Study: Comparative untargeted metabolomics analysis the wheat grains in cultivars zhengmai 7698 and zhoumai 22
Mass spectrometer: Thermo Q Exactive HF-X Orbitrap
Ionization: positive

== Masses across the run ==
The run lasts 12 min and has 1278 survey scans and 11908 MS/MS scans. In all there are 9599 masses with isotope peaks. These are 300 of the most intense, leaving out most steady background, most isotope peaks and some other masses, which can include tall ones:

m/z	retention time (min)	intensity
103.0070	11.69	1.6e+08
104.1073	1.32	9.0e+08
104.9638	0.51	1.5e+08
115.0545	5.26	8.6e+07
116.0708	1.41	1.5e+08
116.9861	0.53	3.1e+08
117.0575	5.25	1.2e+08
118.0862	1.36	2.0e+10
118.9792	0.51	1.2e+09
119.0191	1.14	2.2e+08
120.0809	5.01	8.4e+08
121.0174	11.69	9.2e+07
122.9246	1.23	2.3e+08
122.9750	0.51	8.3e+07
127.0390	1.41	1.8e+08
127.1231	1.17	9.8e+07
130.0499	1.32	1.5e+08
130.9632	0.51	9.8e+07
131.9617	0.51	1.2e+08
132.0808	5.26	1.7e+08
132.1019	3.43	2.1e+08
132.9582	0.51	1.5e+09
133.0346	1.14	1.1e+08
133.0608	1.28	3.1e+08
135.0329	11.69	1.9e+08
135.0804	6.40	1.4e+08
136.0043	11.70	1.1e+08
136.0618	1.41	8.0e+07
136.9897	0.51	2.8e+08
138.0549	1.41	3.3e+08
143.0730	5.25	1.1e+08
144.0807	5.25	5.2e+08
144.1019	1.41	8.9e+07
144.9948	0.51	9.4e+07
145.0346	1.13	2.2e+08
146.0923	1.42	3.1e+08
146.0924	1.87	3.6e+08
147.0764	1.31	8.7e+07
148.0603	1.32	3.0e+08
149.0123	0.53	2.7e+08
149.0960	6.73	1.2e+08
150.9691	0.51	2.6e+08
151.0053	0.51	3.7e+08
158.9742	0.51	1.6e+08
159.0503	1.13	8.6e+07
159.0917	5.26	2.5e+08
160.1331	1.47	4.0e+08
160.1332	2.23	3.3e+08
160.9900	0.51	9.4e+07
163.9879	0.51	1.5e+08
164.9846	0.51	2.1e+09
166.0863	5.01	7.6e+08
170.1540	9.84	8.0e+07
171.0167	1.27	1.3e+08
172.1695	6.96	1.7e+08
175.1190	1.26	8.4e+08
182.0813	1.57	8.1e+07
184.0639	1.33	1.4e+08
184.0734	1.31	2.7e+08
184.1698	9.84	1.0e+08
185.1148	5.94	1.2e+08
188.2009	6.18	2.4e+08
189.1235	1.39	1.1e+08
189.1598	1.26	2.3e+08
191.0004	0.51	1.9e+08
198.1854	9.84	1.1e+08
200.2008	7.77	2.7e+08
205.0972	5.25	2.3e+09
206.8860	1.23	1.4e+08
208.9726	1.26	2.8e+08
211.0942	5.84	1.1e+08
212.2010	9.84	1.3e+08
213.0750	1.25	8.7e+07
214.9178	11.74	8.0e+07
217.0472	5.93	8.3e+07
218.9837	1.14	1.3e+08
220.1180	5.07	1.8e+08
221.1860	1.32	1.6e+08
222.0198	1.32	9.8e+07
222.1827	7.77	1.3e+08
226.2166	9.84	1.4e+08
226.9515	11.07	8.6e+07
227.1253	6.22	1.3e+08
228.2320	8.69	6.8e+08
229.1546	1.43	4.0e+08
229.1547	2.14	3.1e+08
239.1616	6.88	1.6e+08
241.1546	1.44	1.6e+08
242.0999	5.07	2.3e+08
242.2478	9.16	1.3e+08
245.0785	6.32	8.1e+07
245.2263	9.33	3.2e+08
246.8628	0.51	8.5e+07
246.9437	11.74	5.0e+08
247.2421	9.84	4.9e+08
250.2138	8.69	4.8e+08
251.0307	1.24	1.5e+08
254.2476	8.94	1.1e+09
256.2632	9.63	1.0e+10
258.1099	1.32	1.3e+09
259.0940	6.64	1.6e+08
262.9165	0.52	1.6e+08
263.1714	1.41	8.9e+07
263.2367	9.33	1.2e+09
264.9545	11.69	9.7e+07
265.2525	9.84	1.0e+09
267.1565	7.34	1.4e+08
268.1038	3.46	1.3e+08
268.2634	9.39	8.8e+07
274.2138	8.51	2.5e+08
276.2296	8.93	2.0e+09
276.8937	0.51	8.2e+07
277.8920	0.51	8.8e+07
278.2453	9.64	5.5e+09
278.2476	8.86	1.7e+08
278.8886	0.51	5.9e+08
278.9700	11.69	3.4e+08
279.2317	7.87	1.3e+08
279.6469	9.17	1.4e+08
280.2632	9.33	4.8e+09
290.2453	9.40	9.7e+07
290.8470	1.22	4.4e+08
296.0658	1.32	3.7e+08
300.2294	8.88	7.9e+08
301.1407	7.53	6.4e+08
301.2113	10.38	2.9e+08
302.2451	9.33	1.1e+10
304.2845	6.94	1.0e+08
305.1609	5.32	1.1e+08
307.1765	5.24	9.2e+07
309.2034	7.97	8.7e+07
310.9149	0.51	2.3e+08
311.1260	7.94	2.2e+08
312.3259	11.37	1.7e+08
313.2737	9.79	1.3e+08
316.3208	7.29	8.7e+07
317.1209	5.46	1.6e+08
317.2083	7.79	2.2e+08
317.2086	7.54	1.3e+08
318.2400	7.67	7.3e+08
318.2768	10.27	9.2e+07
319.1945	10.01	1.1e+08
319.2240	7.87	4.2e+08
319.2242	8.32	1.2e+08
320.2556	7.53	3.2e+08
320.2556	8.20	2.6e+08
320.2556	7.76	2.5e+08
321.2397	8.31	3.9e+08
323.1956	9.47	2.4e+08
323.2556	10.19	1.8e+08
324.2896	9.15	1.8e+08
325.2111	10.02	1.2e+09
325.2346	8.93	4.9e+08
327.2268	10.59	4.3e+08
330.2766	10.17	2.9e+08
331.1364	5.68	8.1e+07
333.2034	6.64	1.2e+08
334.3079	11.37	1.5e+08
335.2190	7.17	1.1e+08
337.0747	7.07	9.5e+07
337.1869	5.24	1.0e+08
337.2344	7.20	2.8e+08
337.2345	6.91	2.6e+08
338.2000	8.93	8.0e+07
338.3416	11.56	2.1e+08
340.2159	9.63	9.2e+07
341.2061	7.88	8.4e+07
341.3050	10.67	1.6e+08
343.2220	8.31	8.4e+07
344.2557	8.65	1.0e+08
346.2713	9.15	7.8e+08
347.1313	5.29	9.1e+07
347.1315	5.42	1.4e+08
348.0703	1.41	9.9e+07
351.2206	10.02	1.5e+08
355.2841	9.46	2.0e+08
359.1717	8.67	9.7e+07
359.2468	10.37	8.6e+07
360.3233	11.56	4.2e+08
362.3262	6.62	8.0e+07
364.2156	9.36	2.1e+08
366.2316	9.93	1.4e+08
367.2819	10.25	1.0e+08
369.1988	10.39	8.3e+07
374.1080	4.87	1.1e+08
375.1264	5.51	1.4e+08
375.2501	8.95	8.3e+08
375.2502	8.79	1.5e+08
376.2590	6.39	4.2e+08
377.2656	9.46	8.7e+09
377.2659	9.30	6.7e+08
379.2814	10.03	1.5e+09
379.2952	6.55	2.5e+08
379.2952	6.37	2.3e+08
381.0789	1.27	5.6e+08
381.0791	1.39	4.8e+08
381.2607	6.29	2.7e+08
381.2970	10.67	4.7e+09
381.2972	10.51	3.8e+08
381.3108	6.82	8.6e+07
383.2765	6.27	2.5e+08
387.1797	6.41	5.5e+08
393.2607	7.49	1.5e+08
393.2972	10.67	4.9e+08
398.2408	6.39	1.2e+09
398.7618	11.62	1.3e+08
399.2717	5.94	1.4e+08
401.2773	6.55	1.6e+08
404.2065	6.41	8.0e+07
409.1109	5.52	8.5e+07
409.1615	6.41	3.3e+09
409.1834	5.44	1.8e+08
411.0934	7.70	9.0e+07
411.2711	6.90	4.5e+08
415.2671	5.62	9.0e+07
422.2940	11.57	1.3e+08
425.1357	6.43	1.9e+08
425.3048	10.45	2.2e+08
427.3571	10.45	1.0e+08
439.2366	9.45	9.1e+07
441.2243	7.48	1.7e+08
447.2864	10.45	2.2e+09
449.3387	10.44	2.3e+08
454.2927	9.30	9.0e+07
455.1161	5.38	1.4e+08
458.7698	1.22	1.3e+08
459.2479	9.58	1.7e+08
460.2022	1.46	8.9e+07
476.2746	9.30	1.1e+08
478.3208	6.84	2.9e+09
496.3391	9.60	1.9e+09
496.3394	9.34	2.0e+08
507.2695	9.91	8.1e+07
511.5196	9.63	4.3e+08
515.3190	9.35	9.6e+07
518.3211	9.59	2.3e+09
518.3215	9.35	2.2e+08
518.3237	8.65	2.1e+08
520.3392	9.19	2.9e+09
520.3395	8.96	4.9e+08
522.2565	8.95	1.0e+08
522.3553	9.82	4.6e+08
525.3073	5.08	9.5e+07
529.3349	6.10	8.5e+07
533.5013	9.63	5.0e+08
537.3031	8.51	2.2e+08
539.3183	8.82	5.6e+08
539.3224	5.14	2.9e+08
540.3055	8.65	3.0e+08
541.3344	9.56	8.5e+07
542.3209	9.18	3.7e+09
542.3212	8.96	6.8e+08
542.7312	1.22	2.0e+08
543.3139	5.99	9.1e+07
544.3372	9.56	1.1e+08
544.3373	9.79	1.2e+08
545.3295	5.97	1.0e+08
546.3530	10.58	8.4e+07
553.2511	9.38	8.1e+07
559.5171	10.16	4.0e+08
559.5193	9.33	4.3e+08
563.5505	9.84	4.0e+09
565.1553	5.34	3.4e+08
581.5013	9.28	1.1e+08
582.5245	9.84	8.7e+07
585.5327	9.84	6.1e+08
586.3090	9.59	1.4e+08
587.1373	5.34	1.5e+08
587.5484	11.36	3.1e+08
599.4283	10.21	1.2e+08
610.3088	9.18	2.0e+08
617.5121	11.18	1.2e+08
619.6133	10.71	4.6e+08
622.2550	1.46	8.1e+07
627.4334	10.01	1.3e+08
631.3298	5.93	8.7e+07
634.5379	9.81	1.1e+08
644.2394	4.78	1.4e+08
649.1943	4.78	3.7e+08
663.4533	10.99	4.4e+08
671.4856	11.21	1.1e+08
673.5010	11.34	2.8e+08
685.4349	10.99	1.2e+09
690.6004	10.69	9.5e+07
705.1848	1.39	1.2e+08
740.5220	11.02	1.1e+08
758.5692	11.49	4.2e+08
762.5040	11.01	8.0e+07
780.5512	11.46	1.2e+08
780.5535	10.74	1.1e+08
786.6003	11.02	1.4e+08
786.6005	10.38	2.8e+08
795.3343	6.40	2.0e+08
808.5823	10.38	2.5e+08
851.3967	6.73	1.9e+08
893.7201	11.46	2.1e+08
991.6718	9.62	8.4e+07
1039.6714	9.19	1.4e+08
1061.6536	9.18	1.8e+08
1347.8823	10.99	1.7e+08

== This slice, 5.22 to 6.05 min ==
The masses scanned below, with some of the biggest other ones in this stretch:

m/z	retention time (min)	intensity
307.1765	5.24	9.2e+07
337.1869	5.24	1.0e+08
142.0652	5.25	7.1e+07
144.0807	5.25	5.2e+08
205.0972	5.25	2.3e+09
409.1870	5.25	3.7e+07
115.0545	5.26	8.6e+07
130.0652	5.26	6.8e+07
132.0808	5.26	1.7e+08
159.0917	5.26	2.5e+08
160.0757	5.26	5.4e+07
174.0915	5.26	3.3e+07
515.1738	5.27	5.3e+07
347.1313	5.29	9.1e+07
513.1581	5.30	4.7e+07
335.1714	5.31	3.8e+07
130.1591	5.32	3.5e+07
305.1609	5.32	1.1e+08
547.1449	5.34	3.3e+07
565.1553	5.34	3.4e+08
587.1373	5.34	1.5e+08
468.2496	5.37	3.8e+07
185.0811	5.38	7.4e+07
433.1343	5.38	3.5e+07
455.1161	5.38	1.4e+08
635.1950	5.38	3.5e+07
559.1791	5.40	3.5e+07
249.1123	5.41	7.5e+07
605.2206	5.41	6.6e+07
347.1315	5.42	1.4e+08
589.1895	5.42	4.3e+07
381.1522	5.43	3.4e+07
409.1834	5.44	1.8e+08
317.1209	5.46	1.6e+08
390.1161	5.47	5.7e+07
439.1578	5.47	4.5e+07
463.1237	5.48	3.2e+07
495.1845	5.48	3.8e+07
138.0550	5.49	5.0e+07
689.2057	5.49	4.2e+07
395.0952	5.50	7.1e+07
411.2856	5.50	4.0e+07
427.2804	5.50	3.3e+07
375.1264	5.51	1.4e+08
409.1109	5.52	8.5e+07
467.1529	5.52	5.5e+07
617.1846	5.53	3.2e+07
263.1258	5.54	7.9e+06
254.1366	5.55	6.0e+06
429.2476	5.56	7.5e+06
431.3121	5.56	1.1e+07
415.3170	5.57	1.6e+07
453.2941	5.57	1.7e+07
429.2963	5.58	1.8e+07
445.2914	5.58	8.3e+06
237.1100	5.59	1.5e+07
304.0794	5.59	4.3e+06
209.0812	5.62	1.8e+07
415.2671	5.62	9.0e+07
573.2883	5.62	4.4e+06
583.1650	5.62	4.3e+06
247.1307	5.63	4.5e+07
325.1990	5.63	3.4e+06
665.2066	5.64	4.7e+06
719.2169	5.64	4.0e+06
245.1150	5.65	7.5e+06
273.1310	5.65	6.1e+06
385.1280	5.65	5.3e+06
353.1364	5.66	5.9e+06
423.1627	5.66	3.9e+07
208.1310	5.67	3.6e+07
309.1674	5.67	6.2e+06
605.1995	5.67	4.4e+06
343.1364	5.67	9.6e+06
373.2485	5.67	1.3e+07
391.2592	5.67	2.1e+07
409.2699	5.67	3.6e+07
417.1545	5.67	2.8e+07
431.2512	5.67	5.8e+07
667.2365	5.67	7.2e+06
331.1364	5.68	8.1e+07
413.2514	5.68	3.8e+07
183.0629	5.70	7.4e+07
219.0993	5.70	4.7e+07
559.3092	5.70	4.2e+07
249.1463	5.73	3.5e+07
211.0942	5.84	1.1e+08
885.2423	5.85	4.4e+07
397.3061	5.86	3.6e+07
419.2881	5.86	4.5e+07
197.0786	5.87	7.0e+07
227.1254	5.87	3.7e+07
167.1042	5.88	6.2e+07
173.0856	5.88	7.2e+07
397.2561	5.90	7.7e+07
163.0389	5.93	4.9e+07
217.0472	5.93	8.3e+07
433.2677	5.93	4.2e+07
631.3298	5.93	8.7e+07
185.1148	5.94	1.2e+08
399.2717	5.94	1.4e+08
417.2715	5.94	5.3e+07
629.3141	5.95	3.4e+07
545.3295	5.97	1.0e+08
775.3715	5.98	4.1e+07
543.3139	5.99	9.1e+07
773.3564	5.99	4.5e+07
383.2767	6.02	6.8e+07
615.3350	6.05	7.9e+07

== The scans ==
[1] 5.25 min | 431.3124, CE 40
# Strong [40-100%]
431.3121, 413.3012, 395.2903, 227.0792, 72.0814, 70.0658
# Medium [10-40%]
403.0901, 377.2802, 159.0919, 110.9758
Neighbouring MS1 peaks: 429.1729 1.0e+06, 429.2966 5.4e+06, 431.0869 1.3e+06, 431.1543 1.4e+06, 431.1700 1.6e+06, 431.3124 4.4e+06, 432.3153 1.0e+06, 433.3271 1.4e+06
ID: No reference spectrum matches. Candidate ion formulas, none certain: C22H43N2O6+ 0.85. The first would be C22H42N2O6 as [M+H]+. Assuming C22H43N2O6+: assigned product ions: 413.3012 C22H41N2O5+, 72.0814 C4H10N+, 70.0658 C4H8N+.

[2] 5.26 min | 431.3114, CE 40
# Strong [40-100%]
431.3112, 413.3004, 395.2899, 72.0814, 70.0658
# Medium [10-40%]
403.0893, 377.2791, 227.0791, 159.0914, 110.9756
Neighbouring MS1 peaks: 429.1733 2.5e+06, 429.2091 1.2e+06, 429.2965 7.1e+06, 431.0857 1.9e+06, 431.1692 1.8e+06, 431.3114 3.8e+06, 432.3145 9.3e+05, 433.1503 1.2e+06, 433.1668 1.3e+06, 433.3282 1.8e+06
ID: Best ion formula, uncertain: C22H43N2O6+. The call may need more than this one scan.
Ranked candidates for C22H42N2O6 [M+H]+:
  N-3-hydroxy-13-methyl-hexadecanoyl glycyl-serine, CC(C)CCCCCCCCCCCC(O)CC(=O)NCC(=O)NC(CO)C(=O)O 18%
  not listed 82%

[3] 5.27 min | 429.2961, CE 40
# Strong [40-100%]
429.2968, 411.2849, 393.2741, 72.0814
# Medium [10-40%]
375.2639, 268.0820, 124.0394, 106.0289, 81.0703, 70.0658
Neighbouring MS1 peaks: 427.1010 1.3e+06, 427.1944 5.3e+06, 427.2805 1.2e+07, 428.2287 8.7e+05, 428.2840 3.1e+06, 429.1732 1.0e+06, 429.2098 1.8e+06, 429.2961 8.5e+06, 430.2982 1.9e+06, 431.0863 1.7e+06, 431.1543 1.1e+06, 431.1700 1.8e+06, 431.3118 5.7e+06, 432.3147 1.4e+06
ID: Best ion formula, uncertain: C22H41N2O6+.

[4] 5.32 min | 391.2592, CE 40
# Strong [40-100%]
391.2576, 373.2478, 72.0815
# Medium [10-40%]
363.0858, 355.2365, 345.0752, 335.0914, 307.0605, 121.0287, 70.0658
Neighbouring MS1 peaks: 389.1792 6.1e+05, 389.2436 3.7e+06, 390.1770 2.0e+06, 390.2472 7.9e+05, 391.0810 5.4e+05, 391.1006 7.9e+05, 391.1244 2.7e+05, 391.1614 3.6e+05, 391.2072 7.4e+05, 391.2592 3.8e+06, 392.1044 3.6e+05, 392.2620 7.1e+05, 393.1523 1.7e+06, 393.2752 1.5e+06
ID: Best ion formula, uncertain: C22H35N2O4+. This scan alone may not settle the call.

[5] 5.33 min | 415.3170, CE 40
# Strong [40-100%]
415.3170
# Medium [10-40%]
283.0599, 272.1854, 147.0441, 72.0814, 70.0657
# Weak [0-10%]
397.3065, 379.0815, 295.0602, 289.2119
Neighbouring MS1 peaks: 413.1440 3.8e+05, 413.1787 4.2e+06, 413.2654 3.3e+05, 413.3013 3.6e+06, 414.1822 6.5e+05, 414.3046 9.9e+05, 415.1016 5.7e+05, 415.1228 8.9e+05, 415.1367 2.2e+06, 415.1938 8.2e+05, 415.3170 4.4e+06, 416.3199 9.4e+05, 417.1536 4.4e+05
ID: Best ion formula, uncertain: C22H43N2O5+. The call may need more than this one scan. The spectrum may be mixed.

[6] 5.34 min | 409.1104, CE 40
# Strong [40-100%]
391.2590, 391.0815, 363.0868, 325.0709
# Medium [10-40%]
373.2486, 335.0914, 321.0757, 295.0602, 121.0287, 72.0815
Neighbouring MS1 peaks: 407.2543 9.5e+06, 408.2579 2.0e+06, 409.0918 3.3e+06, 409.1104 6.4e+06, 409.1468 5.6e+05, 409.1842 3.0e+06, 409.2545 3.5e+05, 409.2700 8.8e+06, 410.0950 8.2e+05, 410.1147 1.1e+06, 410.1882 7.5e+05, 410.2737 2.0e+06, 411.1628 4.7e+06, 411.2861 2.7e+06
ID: Likely metal adduct ion. The spectrum may be mixed.

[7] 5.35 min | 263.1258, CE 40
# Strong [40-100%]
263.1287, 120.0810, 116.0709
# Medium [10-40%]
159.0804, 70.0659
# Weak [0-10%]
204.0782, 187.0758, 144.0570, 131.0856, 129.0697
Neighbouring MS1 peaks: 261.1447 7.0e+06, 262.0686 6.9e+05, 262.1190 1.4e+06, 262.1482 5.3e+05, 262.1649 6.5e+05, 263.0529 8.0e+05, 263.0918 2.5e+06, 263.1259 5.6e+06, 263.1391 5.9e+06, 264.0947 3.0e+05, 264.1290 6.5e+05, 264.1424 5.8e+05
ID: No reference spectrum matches. No confident formula. By mass alone: 129.0697 C10H9+, 120.0810 C8H10N+, 116.0709 C5H10NO2+, 70.0659 C4H8N+. Often a marker: 120.0810 (phenylalanine immonium), 70.0659 (proline immonium); isomers are possible. The spectrum may be mixed.

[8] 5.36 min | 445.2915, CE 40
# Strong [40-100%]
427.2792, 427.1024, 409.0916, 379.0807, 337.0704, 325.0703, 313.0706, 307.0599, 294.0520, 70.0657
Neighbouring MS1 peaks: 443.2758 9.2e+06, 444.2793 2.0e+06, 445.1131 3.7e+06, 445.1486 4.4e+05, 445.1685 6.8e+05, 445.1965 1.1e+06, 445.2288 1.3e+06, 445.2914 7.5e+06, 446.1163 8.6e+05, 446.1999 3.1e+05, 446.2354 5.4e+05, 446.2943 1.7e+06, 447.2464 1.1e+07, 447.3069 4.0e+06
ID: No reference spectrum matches. No confident formula. By mass alone: 70.0657 C4H8N+. Often a marker: 70.0657 (proline immonium); isomers are possible.

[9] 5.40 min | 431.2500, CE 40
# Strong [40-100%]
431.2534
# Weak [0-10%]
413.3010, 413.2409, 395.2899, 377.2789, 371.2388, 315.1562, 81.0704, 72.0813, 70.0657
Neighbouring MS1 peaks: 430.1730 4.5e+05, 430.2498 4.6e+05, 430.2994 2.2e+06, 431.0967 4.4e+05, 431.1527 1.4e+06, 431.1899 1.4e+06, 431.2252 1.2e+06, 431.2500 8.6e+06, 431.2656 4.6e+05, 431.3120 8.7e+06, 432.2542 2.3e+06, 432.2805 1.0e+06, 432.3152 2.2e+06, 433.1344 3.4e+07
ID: Best ion formula, uncertain: C19H35N4O7+. The call may need more than this one scan. The spectrum may be mixed.

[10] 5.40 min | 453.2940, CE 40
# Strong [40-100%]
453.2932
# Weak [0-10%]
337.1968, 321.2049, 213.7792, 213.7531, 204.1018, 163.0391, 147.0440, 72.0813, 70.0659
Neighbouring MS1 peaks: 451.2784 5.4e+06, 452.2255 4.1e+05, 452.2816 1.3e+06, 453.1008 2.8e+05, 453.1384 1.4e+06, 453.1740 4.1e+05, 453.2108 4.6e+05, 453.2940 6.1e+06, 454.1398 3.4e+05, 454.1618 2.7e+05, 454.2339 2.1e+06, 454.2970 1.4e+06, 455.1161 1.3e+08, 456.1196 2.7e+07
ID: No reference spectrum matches. No confident formula. By mass alone: 72.0813 C4H10N+, 70.0659 C4H8N+. Often a marker: 70.0659 (proline immonium); isomers are possible.

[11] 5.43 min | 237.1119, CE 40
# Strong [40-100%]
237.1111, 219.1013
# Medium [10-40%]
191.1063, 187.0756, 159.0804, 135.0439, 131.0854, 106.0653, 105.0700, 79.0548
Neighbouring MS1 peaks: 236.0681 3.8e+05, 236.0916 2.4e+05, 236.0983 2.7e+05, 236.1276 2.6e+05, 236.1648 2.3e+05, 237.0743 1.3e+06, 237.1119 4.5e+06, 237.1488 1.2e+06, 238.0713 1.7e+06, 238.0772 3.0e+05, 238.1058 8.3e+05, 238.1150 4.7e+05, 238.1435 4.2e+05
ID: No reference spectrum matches. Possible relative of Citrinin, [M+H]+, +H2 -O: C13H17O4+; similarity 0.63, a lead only. Candidate ion formulas, none certain: C13H17O4+ 0.96. The first would be C13H16O4 as [M+H]+. Assuming C13H17O4+: peaks explained: 219.1013 C13H15O3+, 187.0756 C12H11O2+, 159.0804 C11H11O+, 135.0439 C8H7O2+, 131.0854 C10H11+, 79.0548 C6H7+. Mass differences fit H2O to 219.1013, CH2O2 to 191.1063, C5H8O4 to 105.0700.

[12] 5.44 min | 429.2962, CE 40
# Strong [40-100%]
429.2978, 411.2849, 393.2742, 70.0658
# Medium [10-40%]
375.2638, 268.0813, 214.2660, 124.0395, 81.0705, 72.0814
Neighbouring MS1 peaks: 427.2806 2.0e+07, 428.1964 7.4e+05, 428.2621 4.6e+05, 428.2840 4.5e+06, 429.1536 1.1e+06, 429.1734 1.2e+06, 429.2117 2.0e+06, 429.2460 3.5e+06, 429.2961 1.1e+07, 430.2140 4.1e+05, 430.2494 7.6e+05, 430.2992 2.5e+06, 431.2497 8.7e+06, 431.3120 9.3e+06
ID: Assigned product ions: 124.0395 C6H6NO2+, 81.0705 C6H9+, 72.0814 C4H10N+, 70.0658 C4H8N+. Best ion formula, uncertain: C22H41N2O6+.

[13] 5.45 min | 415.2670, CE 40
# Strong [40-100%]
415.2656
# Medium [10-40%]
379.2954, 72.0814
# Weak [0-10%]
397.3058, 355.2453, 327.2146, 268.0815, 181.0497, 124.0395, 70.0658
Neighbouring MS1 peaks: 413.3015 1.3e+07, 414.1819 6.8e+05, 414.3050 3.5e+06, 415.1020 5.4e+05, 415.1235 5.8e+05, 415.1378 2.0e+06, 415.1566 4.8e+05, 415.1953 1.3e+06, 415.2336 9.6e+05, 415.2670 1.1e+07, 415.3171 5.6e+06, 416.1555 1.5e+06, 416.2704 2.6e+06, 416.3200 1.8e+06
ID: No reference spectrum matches. No confident formula. By mass alone: 124.0395 C6H6NO2+, 72.0814 C4H10N+, 70.0658 C4H8N+. Often a marker: 70.0658 (proline immonium); isomers are possible. The spectrum may be mixed.

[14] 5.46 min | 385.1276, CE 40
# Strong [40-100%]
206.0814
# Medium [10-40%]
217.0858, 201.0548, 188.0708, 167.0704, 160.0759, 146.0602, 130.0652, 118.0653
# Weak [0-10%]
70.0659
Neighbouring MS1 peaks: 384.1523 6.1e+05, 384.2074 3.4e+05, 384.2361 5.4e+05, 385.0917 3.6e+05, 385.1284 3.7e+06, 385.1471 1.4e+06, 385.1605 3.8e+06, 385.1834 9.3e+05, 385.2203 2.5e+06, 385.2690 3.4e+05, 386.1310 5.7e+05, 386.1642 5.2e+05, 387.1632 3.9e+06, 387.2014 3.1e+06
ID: Composition C21H21O7+; not identified further. This scan alone may not settle the call. The spectrum may be mixed.

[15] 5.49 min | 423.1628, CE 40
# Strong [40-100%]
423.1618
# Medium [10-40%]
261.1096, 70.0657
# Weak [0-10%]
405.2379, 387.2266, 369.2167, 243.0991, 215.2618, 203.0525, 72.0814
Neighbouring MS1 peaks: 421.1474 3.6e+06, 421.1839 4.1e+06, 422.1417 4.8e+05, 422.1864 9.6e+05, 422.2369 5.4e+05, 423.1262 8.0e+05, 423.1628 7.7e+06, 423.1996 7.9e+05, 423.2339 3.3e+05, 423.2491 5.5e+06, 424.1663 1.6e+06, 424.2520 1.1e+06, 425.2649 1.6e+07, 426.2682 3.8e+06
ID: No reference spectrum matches. No confident formula. Mass differences fit C6H12O6 to 243.0991. By mass alone: 72.0814 C4H10N+, 70.0657 C4H8N+. Often a marker: 70.0657 (proline immonium); isomers are possible.

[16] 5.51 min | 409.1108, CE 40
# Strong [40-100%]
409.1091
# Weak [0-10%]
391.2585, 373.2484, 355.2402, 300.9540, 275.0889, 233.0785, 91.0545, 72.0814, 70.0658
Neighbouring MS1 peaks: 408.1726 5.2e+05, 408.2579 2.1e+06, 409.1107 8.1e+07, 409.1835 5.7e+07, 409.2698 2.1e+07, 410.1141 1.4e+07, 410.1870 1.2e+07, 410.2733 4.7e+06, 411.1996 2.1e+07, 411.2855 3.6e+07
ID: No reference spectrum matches. No confident formula. Mass differences fit C6H8O6 to 233.0785. By mass alone: 91.0545 C7H7+, 72.0814 C4H10N+, 70.0658 C4H8N+. Often a marker: 70.0658 (proline immonium); isomers are possible. The spectrum may be mixed.

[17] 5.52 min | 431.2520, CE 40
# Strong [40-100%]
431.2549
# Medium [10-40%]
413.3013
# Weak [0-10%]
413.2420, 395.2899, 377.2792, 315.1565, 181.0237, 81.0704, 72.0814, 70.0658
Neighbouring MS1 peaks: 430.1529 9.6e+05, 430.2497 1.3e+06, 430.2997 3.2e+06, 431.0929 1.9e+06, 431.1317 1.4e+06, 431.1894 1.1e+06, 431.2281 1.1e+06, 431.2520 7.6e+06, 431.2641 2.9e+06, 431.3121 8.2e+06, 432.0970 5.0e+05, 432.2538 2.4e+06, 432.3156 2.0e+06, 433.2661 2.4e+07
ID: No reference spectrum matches. No confident formula. Mass differences fit H2O to 413.2420. By mass alone: 81.0704 C6H9+, 72.0814 C4H10N+, 70.0658 C4H8N+. Often a marker: 70.0658 (proline immonium); isomers are possible. The spectrum may be mixed.

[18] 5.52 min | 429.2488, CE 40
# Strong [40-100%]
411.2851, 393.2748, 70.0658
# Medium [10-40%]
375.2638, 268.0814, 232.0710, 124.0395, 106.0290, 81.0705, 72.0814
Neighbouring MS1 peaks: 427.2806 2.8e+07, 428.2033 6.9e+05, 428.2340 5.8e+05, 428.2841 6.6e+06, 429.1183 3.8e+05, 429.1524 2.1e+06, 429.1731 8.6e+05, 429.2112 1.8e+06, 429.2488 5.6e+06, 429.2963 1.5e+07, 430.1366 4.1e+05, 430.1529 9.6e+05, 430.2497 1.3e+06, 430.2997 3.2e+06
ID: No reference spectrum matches. No confident formula. By mass alone: 124.0395 C6H6NO2+, 81.0705 C6H9+, 72.0814 C4H10N+, 70.0658 C4H8N+. Often a marker: 70.0658 (proline immonium); isomers are possible. The spectrum may be mixed.

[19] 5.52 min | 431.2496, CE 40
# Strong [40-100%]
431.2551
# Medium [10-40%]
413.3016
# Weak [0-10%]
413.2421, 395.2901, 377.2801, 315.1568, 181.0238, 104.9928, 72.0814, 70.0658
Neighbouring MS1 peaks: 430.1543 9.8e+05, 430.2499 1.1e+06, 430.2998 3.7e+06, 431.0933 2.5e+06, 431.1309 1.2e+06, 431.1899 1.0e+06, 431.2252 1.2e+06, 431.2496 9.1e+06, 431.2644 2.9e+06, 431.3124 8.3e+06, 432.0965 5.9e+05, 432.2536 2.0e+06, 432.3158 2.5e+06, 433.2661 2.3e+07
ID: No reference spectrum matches. No confident formula. By mass alone: 72.0814 C4H10N+, 70.0658 C4H8N+. Often a marker: 70.0658 (proline immonium); isomers are possible. The spectrum may be mixed.

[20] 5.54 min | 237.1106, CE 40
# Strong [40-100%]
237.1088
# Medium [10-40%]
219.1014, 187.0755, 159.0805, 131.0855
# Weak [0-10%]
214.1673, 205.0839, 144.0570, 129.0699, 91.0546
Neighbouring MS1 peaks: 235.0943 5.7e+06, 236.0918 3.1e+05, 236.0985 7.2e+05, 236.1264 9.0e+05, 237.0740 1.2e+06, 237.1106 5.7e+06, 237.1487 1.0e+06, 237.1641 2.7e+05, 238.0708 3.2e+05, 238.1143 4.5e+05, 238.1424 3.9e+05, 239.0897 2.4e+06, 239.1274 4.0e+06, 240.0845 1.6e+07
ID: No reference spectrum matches. No confident formula. Mass differences fit H2O to 219.1014, CH4O to 205.0839. By mass alone: 159.0805 C11H11O+, 131.0855 C10H11+, 129.0699 C10H9+, 91.0546 C7H7+. Often a marker: 91.0546 (benzyl or tropylium); isomers are possible.

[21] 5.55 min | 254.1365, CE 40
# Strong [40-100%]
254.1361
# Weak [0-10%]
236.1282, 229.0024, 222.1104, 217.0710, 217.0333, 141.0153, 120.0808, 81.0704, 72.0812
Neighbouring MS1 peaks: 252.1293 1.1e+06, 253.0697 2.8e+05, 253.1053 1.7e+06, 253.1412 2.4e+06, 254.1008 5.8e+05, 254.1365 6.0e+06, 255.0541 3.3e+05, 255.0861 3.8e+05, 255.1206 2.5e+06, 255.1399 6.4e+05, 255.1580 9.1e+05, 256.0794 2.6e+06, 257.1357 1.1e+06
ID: Composition C11H21NNaO4+; not identified further. Another ion of the same compound would help confirm this.

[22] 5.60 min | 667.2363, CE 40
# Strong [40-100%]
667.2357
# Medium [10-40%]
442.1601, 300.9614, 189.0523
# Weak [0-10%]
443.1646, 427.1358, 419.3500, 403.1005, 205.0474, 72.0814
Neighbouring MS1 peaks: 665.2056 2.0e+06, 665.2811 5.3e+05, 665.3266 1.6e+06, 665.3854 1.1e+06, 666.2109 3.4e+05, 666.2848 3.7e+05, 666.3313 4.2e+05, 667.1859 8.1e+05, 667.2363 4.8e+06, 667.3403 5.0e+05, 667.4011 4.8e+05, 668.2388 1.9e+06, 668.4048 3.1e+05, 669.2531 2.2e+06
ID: Peaks explained: 403.1005 C18H20NaO9+, 205.0474 C9H10NaO4+, 189.0523 C9H10NaO3+. C33H40NaO13+; most likely C33H40O13 as [M+Na]+. No structure assigned.
Ranked candidates for C33H40O13 [M+Na]+:
  COc1cc(C2OCC3C(c4cc(OC)c(OC(CO)C(O)c5ccc(OC)c(O)c5OC)c(OC)c4)OCC23)cc(OC)c1O 6%
  COc1cc(C(O)C(CO)Oc2c(OC)cc(C3OCC4C(c5cc(OC)c(O)c(OC)c5)OCC34)cc2OC)cc(OC)c1O 5%
  COc1cc(CC2COC(c3cc(OC)c(OC(CO)C(=O)c4cc(OC)c(O)c(OC)c4)c(OC)c3)C2CO)cc(OC)c1O (in silico) 3%
  not listed 86%

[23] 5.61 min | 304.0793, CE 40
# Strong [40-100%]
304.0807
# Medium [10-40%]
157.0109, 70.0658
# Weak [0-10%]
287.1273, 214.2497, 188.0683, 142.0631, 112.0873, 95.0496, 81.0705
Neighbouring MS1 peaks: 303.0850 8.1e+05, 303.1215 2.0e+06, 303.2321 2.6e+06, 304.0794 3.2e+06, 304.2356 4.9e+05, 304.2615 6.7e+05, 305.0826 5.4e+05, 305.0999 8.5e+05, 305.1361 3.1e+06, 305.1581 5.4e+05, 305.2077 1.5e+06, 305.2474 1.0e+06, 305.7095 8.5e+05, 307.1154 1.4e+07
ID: C13H15NNaO6+; most likely C13H15NO6 as [M+Na]+. No structure assigned.
Ranked candidates for C13H15NO6 [M+Na]+:
  O=C(O)CC(O)C(=O)NC(Cc1ccccc1)C(=O)O (in silico) 8%
  O=C(CC(O)C(=O)O)NC(Cc1ccccc1)C(=O)O (in silico) 3%
  not listed 89%

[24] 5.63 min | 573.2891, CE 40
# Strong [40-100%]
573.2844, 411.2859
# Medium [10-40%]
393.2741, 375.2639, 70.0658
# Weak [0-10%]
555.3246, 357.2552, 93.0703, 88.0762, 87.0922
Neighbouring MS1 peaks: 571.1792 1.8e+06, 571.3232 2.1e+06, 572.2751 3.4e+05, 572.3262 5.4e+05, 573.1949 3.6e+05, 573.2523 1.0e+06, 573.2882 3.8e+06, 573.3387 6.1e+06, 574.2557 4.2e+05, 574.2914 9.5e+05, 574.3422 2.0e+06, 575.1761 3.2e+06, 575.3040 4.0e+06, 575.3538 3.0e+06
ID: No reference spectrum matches. Candidate ion formulas, none certain: C22H46N4O11P+ 0.13. By mass alone: 93.0703 C7H9+, 88.0762 C4H10NO+, 87.0922 C4H11N2+, 70.0658 C4H8N+. Often a marker: 70.0658 (proline immonium); isomers are possible. The spectrum may be mixed.

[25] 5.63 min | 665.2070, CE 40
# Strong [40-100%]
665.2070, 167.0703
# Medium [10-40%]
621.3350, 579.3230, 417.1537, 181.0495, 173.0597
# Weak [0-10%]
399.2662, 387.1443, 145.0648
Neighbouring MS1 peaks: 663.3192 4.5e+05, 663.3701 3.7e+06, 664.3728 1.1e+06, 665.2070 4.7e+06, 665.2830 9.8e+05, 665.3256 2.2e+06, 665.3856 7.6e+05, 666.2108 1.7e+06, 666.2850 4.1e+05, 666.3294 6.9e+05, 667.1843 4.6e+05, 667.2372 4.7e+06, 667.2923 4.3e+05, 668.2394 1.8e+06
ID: Assigned product ions: 181.0495 C9H9O4+, 167.0703 C9H11O3+. Composition C31H37O16+; not identified further.

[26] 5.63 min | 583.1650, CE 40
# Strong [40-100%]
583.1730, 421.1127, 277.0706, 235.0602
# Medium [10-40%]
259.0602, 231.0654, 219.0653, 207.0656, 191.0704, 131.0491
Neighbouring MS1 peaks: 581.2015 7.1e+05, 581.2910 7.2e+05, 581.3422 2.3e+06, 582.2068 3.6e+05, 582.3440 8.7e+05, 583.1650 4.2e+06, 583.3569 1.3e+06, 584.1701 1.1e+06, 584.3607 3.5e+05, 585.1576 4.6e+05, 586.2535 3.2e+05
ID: Best ion formula, uncertain: C26H31O15+.

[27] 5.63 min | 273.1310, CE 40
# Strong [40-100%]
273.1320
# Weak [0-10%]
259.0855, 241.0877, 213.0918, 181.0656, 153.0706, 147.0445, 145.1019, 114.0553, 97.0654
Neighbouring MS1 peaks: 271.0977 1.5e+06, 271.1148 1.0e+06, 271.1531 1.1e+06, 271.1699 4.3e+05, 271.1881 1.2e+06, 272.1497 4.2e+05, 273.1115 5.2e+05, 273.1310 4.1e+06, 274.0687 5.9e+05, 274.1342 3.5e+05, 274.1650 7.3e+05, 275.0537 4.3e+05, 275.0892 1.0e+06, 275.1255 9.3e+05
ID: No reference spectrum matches. No confident formula. By mass alone: 153.0706 C12H9+, 145.1019 C11H13+, 114.0553 C5H8NO2+, 97.0654 C6H9O+.

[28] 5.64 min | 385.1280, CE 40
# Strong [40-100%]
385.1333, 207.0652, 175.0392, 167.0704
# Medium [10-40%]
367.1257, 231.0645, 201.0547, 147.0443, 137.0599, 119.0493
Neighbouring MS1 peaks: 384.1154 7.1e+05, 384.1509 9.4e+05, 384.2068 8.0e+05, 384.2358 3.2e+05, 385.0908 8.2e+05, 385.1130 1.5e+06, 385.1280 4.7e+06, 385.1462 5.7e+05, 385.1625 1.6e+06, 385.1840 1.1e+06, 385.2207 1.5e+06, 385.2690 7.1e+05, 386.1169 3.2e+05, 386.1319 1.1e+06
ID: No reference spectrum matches. No confident formula. The spectrum may be mixed.

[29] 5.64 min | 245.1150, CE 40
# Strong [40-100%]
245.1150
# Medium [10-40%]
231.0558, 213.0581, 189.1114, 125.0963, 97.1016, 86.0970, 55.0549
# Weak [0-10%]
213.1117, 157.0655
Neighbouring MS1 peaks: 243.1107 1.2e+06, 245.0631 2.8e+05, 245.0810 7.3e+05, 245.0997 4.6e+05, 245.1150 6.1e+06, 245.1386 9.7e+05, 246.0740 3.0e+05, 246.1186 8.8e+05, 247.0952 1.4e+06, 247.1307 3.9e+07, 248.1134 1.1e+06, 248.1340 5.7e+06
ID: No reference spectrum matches. No confident formula. By mass alone: 125.0963 C8H13O+, 97.1016 C7H13+, 86.0970 C5H12N+, 55.0549 C4H7+. Often a marker: 86.0970 (leucine or isoleucine immonium); isomers are possible.

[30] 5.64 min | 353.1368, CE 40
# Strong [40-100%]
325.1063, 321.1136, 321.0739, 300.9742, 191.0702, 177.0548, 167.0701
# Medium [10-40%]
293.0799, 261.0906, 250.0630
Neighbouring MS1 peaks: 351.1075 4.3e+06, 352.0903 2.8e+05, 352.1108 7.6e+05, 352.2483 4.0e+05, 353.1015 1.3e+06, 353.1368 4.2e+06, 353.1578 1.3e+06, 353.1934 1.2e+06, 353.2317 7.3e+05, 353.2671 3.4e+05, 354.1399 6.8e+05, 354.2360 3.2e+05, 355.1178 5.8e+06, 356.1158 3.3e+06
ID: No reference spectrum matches. No confident formula. Mass differences fit C2H4 to 325.1063. The spectrum may be mixed.

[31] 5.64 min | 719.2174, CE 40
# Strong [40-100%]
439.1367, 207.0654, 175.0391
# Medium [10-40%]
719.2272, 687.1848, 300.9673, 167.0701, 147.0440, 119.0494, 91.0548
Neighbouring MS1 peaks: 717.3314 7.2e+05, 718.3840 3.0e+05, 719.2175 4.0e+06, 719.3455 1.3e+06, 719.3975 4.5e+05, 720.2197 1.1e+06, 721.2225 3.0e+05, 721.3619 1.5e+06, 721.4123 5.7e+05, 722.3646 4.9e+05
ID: Best ion formula, uncertain: C34H39O17+. Another ion of the same compound would help confirm this.

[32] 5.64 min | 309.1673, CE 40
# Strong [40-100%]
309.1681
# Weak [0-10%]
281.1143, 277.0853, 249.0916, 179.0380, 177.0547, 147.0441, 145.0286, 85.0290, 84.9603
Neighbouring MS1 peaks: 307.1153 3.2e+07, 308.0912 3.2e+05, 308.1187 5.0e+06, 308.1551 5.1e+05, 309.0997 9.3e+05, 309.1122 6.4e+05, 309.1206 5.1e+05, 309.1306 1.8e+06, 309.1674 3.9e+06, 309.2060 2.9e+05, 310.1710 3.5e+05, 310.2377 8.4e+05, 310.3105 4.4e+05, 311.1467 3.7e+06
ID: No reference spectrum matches. No confident formula. By mass alone: 85.0290 C4H5O2+. The spectrum may be mixed.

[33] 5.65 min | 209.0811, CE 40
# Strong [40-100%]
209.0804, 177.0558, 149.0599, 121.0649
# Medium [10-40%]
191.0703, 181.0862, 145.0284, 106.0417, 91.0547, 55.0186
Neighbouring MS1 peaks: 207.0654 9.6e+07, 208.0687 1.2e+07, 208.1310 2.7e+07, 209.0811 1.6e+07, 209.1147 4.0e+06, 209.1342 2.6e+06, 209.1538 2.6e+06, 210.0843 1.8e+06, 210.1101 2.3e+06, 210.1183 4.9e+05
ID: Composition C11H13O4+; not identified further.

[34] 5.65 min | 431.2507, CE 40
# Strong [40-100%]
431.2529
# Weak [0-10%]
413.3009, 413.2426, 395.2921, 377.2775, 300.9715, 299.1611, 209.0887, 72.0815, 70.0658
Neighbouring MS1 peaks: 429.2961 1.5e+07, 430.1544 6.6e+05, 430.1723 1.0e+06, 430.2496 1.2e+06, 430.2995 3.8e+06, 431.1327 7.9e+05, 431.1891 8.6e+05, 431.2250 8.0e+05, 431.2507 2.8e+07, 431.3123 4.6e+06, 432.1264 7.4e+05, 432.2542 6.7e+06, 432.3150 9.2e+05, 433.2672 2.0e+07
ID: Best ion formula, uncertain: C22H36N2NaO5+. Another ion of the same compound would help confirm this.

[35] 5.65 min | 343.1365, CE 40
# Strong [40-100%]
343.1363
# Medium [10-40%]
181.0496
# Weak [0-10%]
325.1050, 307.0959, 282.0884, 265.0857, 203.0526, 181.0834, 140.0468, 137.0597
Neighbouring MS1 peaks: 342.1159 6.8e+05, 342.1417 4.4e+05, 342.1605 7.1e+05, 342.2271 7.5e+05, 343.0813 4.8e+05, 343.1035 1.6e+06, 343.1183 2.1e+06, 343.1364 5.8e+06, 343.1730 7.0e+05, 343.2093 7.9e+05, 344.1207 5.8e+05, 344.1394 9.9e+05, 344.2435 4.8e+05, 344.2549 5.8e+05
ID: Assigned ions: 181.0834 C8H14NaO3+, 181.0496 C9H9O4+. C14H24NaO8+; most likely C14H24O8 as [M+Na]+. No structure assigned.

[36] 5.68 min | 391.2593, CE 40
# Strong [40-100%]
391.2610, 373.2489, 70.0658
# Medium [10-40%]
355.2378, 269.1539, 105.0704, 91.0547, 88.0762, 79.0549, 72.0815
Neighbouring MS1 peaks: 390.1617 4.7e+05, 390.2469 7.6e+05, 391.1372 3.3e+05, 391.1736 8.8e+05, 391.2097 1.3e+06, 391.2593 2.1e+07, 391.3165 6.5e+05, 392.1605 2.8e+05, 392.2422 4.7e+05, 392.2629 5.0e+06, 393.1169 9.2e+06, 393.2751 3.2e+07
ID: Best ion formula, uncertain: C22H35N2O4+.

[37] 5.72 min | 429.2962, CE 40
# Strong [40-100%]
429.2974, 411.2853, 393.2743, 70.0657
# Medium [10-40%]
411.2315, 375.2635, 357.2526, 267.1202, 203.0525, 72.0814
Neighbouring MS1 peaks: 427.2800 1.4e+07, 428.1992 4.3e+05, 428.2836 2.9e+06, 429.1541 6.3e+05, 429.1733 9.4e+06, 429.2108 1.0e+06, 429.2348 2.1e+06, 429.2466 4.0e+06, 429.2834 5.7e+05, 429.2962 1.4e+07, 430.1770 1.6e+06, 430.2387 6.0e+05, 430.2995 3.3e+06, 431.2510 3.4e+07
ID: Best ion formula, uncertain: C22H41N2O6+. The spectrum may be mixed.

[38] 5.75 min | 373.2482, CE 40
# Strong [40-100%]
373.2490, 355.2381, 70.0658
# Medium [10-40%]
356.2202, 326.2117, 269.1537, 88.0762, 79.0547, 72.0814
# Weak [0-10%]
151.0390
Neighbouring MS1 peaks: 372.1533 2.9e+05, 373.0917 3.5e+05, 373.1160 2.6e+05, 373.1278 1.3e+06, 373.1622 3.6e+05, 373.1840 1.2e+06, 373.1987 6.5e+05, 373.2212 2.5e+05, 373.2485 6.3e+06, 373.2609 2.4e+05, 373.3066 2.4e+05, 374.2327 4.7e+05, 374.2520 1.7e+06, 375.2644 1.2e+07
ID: Elutes with scan 36, which has this ion among its fragments, so it may be a piece formed before the scan. Without that clue: Best ion formula, uncertain: C22H33N2O3+.

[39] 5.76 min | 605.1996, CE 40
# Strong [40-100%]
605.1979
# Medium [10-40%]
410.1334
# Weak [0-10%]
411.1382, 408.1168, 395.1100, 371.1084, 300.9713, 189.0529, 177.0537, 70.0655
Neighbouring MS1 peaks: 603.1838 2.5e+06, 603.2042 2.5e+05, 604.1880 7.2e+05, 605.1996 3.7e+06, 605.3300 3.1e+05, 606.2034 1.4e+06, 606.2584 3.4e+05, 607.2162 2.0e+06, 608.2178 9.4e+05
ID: C31H34NaO11+; most likely C31H34O11 as [M+Na]+. No structure assigned. This scan alone may not settle the call.
Ranked candidates for C31H34O11 [M+Na]+:
  COc1cc(C(=O)C(CO)Oc2c(OC)cc(C3Oc4c(OC)cc(C=CCO)cc4C3CO)cc2OC)ccc1O (in silico) 17%
  not listed 83%

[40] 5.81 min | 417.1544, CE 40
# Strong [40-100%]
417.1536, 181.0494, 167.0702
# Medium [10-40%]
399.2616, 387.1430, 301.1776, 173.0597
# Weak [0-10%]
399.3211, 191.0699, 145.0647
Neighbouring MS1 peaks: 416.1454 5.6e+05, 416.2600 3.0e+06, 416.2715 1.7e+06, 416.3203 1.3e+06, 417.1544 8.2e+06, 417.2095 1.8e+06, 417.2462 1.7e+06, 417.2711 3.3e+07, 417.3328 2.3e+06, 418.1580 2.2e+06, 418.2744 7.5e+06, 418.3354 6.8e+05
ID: Fragments: 191.0699 C11H11O3+, 181.0494 C9H9O4+, 173.0597 C11H9O2+, 167.0702 C9H11O3+, 145.0647 C10H9O+. Composition C22H25O8+; not identified further.
Ranked candidates for C22H26O9 [M+H-H2O]+:
  Ciwujiatone, COc1cc(C(=O)C2COC(c3cc(OC)c(O)c(OC)c3)C2CO)cc(OC)c1O 34%
  not listed 66%

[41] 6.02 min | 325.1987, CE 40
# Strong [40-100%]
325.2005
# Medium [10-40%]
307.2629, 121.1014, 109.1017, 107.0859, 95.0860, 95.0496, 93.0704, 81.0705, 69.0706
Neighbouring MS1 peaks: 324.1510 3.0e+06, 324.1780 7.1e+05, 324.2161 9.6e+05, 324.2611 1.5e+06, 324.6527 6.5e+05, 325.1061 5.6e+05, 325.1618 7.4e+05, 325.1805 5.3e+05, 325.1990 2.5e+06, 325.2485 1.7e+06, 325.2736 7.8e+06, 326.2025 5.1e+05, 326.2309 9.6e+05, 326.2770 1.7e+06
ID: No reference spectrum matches. No confident formula. By mass alone: 107.0859 C8H11+, 95.0860 C7H11+, 93.0704 C7H9+, 81.0705 C6H9+, 69.0706 C5H9+. The spectrum may be mixed.

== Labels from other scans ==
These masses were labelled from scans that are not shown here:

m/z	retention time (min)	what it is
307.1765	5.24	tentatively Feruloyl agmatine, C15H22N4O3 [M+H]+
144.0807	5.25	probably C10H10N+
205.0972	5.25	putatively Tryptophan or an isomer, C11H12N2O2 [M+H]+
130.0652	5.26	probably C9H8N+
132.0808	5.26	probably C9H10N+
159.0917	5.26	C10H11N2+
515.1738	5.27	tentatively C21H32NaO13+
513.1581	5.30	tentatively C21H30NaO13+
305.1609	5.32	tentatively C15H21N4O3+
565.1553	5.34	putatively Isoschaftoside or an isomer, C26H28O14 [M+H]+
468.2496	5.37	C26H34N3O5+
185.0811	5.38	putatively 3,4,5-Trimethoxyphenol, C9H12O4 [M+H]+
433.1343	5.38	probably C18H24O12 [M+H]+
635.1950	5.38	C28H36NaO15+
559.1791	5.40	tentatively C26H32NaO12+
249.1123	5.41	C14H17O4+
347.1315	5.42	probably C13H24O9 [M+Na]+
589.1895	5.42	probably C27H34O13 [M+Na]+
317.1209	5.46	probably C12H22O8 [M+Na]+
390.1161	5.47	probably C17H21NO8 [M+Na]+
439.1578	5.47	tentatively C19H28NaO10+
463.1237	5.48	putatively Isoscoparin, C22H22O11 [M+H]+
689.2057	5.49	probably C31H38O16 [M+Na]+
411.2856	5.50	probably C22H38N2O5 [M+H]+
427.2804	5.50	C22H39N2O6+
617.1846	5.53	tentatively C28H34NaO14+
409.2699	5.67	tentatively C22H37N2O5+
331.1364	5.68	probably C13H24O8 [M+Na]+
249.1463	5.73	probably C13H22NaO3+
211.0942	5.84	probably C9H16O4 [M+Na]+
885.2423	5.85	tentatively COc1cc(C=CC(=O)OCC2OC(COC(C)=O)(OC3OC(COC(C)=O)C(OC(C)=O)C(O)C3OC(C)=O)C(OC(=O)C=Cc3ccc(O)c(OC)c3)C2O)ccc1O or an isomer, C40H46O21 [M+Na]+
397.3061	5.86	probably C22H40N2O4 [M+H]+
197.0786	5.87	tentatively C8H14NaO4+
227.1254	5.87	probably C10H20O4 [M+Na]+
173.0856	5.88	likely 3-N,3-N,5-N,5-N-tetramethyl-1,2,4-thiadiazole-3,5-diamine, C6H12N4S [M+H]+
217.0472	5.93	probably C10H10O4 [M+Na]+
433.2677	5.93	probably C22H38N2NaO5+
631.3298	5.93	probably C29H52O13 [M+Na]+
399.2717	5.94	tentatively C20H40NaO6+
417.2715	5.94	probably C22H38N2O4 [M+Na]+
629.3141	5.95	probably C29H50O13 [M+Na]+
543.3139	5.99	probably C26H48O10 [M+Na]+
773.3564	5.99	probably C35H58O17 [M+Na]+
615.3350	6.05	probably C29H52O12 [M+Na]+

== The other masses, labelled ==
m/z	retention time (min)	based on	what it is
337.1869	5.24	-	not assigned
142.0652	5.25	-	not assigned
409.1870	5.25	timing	probably [2M+H]+ of the molecule that gives 205.0972 (putatively Tryptophan or an isomer)
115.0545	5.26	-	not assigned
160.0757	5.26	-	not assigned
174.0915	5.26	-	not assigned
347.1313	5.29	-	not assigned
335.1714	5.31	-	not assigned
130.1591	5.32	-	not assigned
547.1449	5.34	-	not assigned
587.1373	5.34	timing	probably [M+Na]+ of the molecule that gives 565.1553 (putatively Isoschaftoside or an isomer)
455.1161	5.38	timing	probably [M+Na]+ of the molecule that gives 433.1343 (C18H24O12)
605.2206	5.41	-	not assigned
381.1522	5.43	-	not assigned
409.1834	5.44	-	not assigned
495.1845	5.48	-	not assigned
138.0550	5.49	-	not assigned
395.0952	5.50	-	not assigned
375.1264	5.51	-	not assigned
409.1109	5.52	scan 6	probably a metal adduct ion
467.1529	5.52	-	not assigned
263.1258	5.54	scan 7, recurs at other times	not assigned (perhaps background, or a peak's tail)
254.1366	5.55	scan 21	probably C11H21NNaO4+
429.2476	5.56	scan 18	not assigned
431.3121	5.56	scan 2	tentatively C22H43N2O6+
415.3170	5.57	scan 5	tentatively C22H43N2O5+ (the spectrum may be mixed)
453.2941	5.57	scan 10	not assigned
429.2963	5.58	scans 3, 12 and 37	tentatively C22H41N2O6+
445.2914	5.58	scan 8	not assigned
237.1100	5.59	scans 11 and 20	not assigned
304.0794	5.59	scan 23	probably C13H15NO6 [M+Na]+
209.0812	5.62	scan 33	C11H13O4+
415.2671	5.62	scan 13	not assigned
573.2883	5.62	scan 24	not assigned
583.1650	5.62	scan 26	tentatively C26H31O15+
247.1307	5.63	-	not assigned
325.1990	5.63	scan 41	not assigned
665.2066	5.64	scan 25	C31H37O16+
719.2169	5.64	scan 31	tentatively C34H39O17+
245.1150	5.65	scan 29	not assigned
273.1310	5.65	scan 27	not assigned
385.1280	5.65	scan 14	probably C21H21O7+ (the spectrum may be mixed)
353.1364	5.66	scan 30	not assigned
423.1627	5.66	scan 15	not assigned
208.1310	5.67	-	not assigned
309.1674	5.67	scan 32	not assigned
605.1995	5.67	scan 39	probably C31H34O11 [M+Na]+
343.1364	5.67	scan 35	probably C14H24O8 [M+Na]+
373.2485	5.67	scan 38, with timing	probably [M+H-2H2O]+ of the molecule that gives 409.2699 (tentatively C22H36N2O5)
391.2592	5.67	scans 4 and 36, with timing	probably [M+H-H2O]+ of the molecule that gives 409.2699 (tentatively C22H36N2O5)
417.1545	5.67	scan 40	C22H25O8+
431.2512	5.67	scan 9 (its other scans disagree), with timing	tentatively C19H35N4O7+ (the spectrum may be mixed), though it may just be [M+Na]+ of the molecule that gives 409.2699 (tentatively C22H36N2O5)
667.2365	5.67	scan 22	probably C33H40O13 [M+Na]+
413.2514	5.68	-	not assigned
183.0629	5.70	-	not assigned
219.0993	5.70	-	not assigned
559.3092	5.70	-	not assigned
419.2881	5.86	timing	probably [M+Na]+ of the molecule that gives 397.3061 (C22H40N2O4)
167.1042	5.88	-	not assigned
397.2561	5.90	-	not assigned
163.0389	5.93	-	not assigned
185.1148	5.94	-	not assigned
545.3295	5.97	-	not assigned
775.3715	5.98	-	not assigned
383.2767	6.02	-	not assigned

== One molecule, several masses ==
- At 5.25 min, 2 masses probably come from one molecule, putatively Tryptophan or an isomer (C11H12N2O2): 205.0972 [M+H]+ and 409.1870 [2M+H]+.
- At 5.34 min, 2 masses probably come from one molecule, putatively Isoschaftoside or an isomer (C26H28O14): 565.1553 [M+H]+ and 587.1373 [M+Na]+.
- At 5.38 min, 2 masses probably come from one molecule, C18H24O12: 433.1343 [M+H]+ and 455.1161 [M+Na]+.
- At 5.67 min, 3 masses probably come from one molecule, C22H36N2O5: 409.2699 [M+H]+, 391.2592 [M+H-H2O]+ and 373.2485 [M+H-2H2O]+.
- At 5.86 min, 2 masses probably come from one molecule, C22H40N2O4: 397.3061 [M+H]+ and 419.2881 [M+Na]+.